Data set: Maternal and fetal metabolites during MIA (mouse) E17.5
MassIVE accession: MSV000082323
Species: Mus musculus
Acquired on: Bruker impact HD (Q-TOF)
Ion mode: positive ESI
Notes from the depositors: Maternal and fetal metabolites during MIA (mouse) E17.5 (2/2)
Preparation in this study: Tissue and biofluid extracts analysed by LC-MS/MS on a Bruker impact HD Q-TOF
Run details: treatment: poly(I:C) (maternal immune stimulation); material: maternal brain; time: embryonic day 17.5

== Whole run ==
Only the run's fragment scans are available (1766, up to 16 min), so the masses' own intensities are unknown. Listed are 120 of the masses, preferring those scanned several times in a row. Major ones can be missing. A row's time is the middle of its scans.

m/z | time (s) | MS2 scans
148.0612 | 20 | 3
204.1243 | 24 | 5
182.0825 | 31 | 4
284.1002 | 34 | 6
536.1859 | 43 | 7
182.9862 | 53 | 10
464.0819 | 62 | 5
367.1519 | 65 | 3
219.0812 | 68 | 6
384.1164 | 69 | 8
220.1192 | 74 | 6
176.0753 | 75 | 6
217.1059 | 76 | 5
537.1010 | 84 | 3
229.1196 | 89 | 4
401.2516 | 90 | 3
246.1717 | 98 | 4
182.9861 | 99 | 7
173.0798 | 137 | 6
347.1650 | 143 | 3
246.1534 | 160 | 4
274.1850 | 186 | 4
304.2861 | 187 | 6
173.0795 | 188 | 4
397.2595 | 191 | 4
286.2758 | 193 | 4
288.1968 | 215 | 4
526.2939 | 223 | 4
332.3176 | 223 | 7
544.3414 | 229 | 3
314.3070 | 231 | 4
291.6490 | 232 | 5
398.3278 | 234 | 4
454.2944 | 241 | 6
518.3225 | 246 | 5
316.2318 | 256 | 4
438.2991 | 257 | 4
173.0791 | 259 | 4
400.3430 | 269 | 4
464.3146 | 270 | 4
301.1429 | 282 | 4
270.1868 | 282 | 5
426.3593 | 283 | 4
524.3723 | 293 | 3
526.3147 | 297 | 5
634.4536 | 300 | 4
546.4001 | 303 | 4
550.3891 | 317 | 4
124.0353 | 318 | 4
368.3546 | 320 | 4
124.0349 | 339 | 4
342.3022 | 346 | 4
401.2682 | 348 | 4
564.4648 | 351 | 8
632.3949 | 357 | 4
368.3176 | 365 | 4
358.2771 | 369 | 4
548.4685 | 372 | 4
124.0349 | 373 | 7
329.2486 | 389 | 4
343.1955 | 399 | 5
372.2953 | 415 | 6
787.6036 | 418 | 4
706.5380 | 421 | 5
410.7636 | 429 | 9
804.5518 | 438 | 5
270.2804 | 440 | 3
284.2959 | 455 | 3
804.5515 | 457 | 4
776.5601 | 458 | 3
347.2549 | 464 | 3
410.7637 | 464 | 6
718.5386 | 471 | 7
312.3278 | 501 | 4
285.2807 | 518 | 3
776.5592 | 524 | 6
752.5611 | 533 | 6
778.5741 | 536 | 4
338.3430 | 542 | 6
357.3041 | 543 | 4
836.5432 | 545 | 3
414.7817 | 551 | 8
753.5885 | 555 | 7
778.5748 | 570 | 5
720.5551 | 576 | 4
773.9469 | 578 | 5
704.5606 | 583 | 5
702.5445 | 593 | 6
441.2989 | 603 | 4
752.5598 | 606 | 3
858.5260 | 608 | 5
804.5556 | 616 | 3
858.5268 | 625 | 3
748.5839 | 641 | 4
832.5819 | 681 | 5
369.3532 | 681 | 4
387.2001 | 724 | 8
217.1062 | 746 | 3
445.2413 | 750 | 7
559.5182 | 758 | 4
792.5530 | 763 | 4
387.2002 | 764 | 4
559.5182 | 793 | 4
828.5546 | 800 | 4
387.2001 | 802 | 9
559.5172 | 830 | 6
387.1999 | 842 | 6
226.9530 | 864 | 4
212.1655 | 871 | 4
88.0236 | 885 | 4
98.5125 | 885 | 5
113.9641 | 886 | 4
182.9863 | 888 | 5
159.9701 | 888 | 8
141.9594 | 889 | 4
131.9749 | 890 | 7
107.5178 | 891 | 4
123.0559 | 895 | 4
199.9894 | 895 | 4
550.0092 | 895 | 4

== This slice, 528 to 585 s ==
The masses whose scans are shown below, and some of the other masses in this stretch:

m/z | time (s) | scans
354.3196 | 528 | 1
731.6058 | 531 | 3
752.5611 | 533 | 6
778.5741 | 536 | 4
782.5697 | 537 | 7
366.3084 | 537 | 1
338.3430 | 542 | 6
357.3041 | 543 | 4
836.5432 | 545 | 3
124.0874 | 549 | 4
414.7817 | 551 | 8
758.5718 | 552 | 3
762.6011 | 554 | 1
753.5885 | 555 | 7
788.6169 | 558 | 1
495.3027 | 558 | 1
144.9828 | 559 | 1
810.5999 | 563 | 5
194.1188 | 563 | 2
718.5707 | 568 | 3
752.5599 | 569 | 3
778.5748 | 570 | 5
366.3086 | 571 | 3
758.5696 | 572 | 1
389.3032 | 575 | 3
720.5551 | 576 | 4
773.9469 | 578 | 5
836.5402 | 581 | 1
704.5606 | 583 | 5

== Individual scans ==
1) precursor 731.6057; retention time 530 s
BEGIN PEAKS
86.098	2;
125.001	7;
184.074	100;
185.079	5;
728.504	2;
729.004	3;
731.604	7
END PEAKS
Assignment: [M+H]+ of SM 36:1;O2, C41H83N2O6P (rule-based lipid annotation).
Fragment ions:
m/z 125.001 C2H6O4P+
m/z 184.074 C5H15NO4P+
m/z 731.604 C41H84N2O6P+ precursor

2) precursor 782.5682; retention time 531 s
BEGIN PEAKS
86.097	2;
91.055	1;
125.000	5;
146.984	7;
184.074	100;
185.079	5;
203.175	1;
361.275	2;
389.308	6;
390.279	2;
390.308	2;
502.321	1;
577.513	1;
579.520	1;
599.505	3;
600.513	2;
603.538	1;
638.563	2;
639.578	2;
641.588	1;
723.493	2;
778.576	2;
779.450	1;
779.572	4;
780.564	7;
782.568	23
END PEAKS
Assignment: Composition C42H82NNaO8P+; not identified further. Likely class: Glycerophospholipids.
Fragment ions:
m/z 146.984 C4H4O4P+
m/z 389.308 C25H41O3+

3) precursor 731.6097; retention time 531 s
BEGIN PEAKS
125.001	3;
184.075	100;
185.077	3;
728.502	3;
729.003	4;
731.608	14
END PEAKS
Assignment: sphingomyelin; SM 36:1;O2; C41H83N2O6P; [M+H]+.
Fragment ions:
m/z 184.075 C5H15NO4P+
m/z 731.608 C41H84N2O6P+ precursor

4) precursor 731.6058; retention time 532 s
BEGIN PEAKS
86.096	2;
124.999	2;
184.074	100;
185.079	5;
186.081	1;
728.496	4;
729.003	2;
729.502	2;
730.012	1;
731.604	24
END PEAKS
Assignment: Level 3: SM 36:1;O2 | C41H83N2O6P | [M+H]+. Sum composition; the individual chains are not resolved.
Fragment ions:
m/z 184.074 C5H15NO4P+
m/z 731.604 C41H84N2O6P+ precursor

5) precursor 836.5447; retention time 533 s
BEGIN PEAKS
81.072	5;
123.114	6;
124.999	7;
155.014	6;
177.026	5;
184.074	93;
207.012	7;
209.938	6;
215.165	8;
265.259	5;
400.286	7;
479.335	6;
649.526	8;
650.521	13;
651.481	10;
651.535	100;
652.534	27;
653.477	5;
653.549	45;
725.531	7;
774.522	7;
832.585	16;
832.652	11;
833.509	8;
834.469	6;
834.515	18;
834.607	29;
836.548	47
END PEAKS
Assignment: phosphatidylserine; PS 40:6; C46H78NO10P; [M+H]+.
Fragment ions:
m/z 215.165 C12H23O3+
m/z 479.335 C28H47O6+
m/z 653.549 C43H73O4+
m/z 725.531 C45H74O5P+
m/z 836.548 C46H79NO10P+ precursor

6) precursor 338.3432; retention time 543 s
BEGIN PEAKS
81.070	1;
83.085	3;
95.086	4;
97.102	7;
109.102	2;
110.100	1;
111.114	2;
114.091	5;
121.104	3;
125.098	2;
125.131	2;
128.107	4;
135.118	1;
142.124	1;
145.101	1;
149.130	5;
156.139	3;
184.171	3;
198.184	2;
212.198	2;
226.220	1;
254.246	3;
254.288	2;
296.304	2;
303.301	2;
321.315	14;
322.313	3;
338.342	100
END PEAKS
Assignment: C22H44NO+; most likely C22H43NO as [M+H]+. No structure assigned. Likely class: Fatty Acyls.
Fragment ions:
m/z 81.070 C6H9+
m/z 95.086 C7H11+
m/z 97.102 C7H13+
m/z 109.102 C8H13+
m/z 114.091 C6H12NO+
m/z 128.107 C7H14NO+
m/z 135.118 C10H15+
m/z 156.139 C9H18NO+
m/z 184.171 C11H22NO+
m/z 321.315 C22H41O+ (NH3 lost)
m/z 322.313 C21H40NO+ (CH4 lost)
m/z 338.342 C22H44NO+ precursor

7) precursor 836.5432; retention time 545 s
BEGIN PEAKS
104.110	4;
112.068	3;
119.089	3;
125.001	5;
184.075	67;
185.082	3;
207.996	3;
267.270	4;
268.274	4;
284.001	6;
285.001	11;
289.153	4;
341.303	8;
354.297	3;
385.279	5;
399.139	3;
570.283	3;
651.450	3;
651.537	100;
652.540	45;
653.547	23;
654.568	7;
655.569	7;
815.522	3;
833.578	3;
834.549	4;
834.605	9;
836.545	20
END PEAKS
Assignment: Lipid: PS 40:6 (C46H78NO10P, [M+H]+).
Fragment ions:
m/z 285.001 C7H10O10P+
m/z 655.569 C43H75O4+
m/z 836.545 C46H79NO10P+ precursor

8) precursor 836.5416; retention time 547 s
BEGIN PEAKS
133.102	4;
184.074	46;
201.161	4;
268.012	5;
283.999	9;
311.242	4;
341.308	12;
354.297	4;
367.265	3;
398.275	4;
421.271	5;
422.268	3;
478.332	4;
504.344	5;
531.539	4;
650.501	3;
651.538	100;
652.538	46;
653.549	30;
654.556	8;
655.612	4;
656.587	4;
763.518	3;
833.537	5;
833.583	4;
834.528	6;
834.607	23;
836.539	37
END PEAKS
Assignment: [M+H]+ of PS 40:6, C46H78NO10P (rule-based lipid annotation).
Fragment ions:
m/z 341.308 C24H39N+•
m/z 421.271 C21H42O6P+
m/z 504.344 C26H51NO6P+
m/z 653.549 C43H73O4+
m/z 836.539 C46H79NO10P+ precursor

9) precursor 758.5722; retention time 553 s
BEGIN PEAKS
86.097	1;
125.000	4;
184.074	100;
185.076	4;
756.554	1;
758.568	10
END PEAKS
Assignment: PC 34:2, C42H80NO8P, [M+H]+; phosphatidylcholine by its class-specific fragments. Sum composition; the individual chains are not resolved.
Fragment ions:
m/z 184.074 C5H15NO4P+
m/z 758.568 C42H81NO8P+ precursor

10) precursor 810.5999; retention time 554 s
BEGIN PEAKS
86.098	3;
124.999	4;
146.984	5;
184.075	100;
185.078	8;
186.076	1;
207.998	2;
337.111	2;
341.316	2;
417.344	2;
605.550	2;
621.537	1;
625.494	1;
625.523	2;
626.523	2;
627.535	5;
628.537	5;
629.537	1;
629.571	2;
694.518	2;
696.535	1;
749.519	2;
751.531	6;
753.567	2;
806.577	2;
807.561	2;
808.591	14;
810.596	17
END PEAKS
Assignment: C46H85NO8P+; most likely C46H84NO8P as [M+H]+. No structure assigned. Likely class: Glycerophospholipids.
Fragment ions:
m/z 146.984 C4H4O4P+
m/z 184.075 C5H15NO4P+
m/z 627.535 C41H71O4+
m/z 751.531 C43H76O8P+ (C3H9N lost)
m/z 810.596 C46H85NO8P+ precursor

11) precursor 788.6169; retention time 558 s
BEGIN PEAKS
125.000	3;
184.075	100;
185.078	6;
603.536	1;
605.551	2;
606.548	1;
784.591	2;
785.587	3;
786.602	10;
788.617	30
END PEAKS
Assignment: Lipid: PC 36:1 (C44H86NO8P, [M+H]+).
Fragment ions:
m/z 184.075 C5H15NO4P+
m/z 788.617 C44H87NO8P+ precursor

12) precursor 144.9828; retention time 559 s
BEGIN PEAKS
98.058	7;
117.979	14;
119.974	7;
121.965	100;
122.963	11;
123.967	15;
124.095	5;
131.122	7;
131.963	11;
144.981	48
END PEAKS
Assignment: Reads as inorganic or metal-containing ion.

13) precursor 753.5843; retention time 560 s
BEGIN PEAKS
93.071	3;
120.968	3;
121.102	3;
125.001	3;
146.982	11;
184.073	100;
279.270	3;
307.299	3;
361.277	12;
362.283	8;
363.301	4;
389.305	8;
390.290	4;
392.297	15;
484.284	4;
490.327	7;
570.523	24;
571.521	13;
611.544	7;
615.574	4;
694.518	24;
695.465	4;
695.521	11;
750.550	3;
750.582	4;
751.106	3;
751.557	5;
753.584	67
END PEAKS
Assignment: Ion formula probably C41H83N2NaO6P+. A better scan would help confirm this.
Fragment ions:
m/z 146.982 C2H5NaO4P+
m/z 392.297 C27H38NO+
m/z 490.327 C23H50NNaO6P+
m/z 694.518 C38H74NNaO6P+ (C3H9N lost)
m/z 753.584 C41H83N2NaO6P+ precursor

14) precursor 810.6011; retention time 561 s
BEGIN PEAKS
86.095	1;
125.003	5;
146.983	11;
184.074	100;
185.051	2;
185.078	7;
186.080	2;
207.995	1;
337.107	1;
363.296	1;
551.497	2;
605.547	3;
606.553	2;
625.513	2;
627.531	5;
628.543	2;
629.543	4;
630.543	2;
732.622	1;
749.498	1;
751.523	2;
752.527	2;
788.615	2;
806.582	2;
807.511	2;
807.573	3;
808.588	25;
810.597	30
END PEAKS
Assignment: Appears at about the same time as scan 11, and together they fit one molecule, C44H86NO8P, as [M+H]+ there and [M+Na]+ here. Without that clue: C46H85NO8P+; most likely C46H84NO8P as [M+H]+. No structure assigned. Likely class: Glycerophospholipids.
Fragment ions:
m/z 146.983 C4H4O4P+
m/z 184.074 C5H15NO4P+
m/z 810.597 C46H85NO8P+ precursor

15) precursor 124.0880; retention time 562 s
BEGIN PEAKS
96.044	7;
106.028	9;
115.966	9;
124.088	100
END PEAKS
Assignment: Ion formula probably C6H10N3+. A better scan would help confirm this.

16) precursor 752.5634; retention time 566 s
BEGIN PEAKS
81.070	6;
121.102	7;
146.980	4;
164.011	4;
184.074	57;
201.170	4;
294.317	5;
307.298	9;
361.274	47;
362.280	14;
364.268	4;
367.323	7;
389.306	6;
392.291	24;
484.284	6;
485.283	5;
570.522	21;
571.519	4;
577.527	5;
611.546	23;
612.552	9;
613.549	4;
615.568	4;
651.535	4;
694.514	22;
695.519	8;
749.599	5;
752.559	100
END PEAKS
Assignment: Composition C43H79NO7P+; not identified further. Likely class: Glycerophospholipids.
Fragment ions:
m/z 81.070 C6H9+
m/z 121.102 C9H13+
m/z 164.011 C4H7NO4P+
m/z 184.074 C5H15NO4P+
m/z 294.317 C20H40N+
m/z 307.298 C21H39O+
m/z 361.274 C23H37O3+
m/z 367.323 C23H43O3+
m/z 389.306 C25H41O3+
m/z 392.291 C20H43NO4P+
m/z 484.284 C25H43NO6P+
m/z 612.552 C37H75NO3P+
m/z 694.514 C40H73NO6P+ (C3H6O lost)
m/z 752.559 C43H79NO7P+ precursor

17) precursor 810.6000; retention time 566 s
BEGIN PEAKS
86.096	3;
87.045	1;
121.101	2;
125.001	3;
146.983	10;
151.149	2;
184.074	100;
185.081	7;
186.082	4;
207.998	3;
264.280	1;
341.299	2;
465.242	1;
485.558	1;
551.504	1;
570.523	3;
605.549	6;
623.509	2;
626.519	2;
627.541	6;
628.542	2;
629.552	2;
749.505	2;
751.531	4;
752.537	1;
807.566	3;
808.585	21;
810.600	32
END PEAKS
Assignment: Comes out with scan 11, and the two masses fit one molecule, C44H86NO8P, as [M+H]+ there and [M+Na]+ here. Going by this scan only: C46H85NO8P+; most likely C46H84NO8P as [M+H]+. No structure assigned. Likely class: Glycerophospholipids.
Fragment ions:
m/z 184.074 C5H15NO4P+
m/z 185.081 C9H13O4+
m/z 605.549 C39H73O4+
m/z 810.600 C46H85NO8P+ precursor

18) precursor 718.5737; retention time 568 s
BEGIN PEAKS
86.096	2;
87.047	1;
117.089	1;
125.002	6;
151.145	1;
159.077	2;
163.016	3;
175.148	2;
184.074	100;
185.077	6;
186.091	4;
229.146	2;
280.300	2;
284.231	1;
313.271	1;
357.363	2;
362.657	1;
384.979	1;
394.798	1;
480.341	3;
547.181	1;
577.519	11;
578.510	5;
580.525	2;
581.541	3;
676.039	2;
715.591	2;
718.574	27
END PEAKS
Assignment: Level 3: PC O-32:1 | C40H80NO7P | [M+H]+.
Fragment ions:
m/z 184.074 C5H15NO4P+
m/z 577.519 C37H69O4+
m/z 718.574 C40H81NO7P+ precursor

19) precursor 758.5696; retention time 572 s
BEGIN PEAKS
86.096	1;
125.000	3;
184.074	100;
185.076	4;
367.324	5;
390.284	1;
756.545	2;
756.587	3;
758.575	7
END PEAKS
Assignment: [M+H]+ of PC 34:2, C42H80NO8P (rule-based lipid annotation).
Fragment ions:
m/z 184.074 C5H15NO4P+
m/z 758.575 C42H81NO8P+ precursor

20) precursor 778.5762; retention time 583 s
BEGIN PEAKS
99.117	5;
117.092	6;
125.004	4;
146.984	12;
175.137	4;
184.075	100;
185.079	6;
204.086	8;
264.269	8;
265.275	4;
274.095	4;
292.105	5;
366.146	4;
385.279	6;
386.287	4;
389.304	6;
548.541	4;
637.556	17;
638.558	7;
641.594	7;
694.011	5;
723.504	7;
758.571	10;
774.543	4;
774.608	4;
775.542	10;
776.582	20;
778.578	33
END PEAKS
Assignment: Composition C45H81NO7P+; not identified further. Likely class: Glycerophospholipids.
Fragment ions:
m/z 99.117 C7H15+
m/z 146.984 C4H4O4P+
m/z 184.075 C5H15NO4P+
m/z 264.269 C18H34N+
m/z 366.146 C18H25NO5P+
m/z 389.304 C25H41O3+
m/z 548.541 C36H70NO2+
m/z 637.556 C43H73O3+
m/z 778.578 C45H81NO7P+ precursor

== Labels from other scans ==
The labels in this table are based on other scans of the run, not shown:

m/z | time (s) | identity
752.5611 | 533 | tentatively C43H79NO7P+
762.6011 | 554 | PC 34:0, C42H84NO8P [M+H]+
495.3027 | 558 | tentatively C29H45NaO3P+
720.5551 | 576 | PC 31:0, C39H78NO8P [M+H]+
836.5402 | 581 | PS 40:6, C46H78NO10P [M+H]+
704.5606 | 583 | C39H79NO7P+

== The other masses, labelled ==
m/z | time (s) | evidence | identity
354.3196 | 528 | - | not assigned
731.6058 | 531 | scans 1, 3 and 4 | SM 36:1;O2, C41H83N2O6P [M+H]+
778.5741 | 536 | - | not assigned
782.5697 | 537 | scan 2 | C42H82NNaO8P+
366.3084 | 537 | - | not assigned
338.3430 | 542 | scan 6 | probably C22H43NO [M+H]+
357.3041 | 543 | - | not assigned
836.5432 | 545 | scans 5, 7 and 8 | PS 40:6, C46H78NO10P [M+H]+
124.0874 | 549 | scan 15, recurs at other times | tentatively C6H10N3+ (perhaps background, or a peak's tail)
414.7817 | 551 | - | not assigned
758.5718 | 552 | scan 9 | PC 34:2, C42H80NO8P [M+H]+
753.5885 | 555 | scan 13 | tentatively C41H83N2NaO6P+
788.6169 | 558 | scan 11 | PC 36:1, C44H86NO8P [M+H]+
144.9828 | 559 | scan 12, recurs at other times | probably an inorganic or metal-containing ion (perhaps background, or a peak's tail)
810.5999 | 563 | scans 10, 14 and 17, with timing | probably C46H84NO8P [M+H]+, though it may just be [M+Na]+ of the molecule that gives 788.6169 (PC 36:1)
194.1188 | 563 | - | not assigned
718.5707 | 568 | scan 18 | PC O-32:1, C40H80NO7P [M+H]+
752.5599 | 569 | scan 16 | C43H79NO7P+
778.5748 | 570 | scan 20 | C45H81NO7P+
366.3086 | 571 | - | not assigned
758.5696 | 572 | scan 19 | PC 34:2, C42H80NO8P [M+H]+
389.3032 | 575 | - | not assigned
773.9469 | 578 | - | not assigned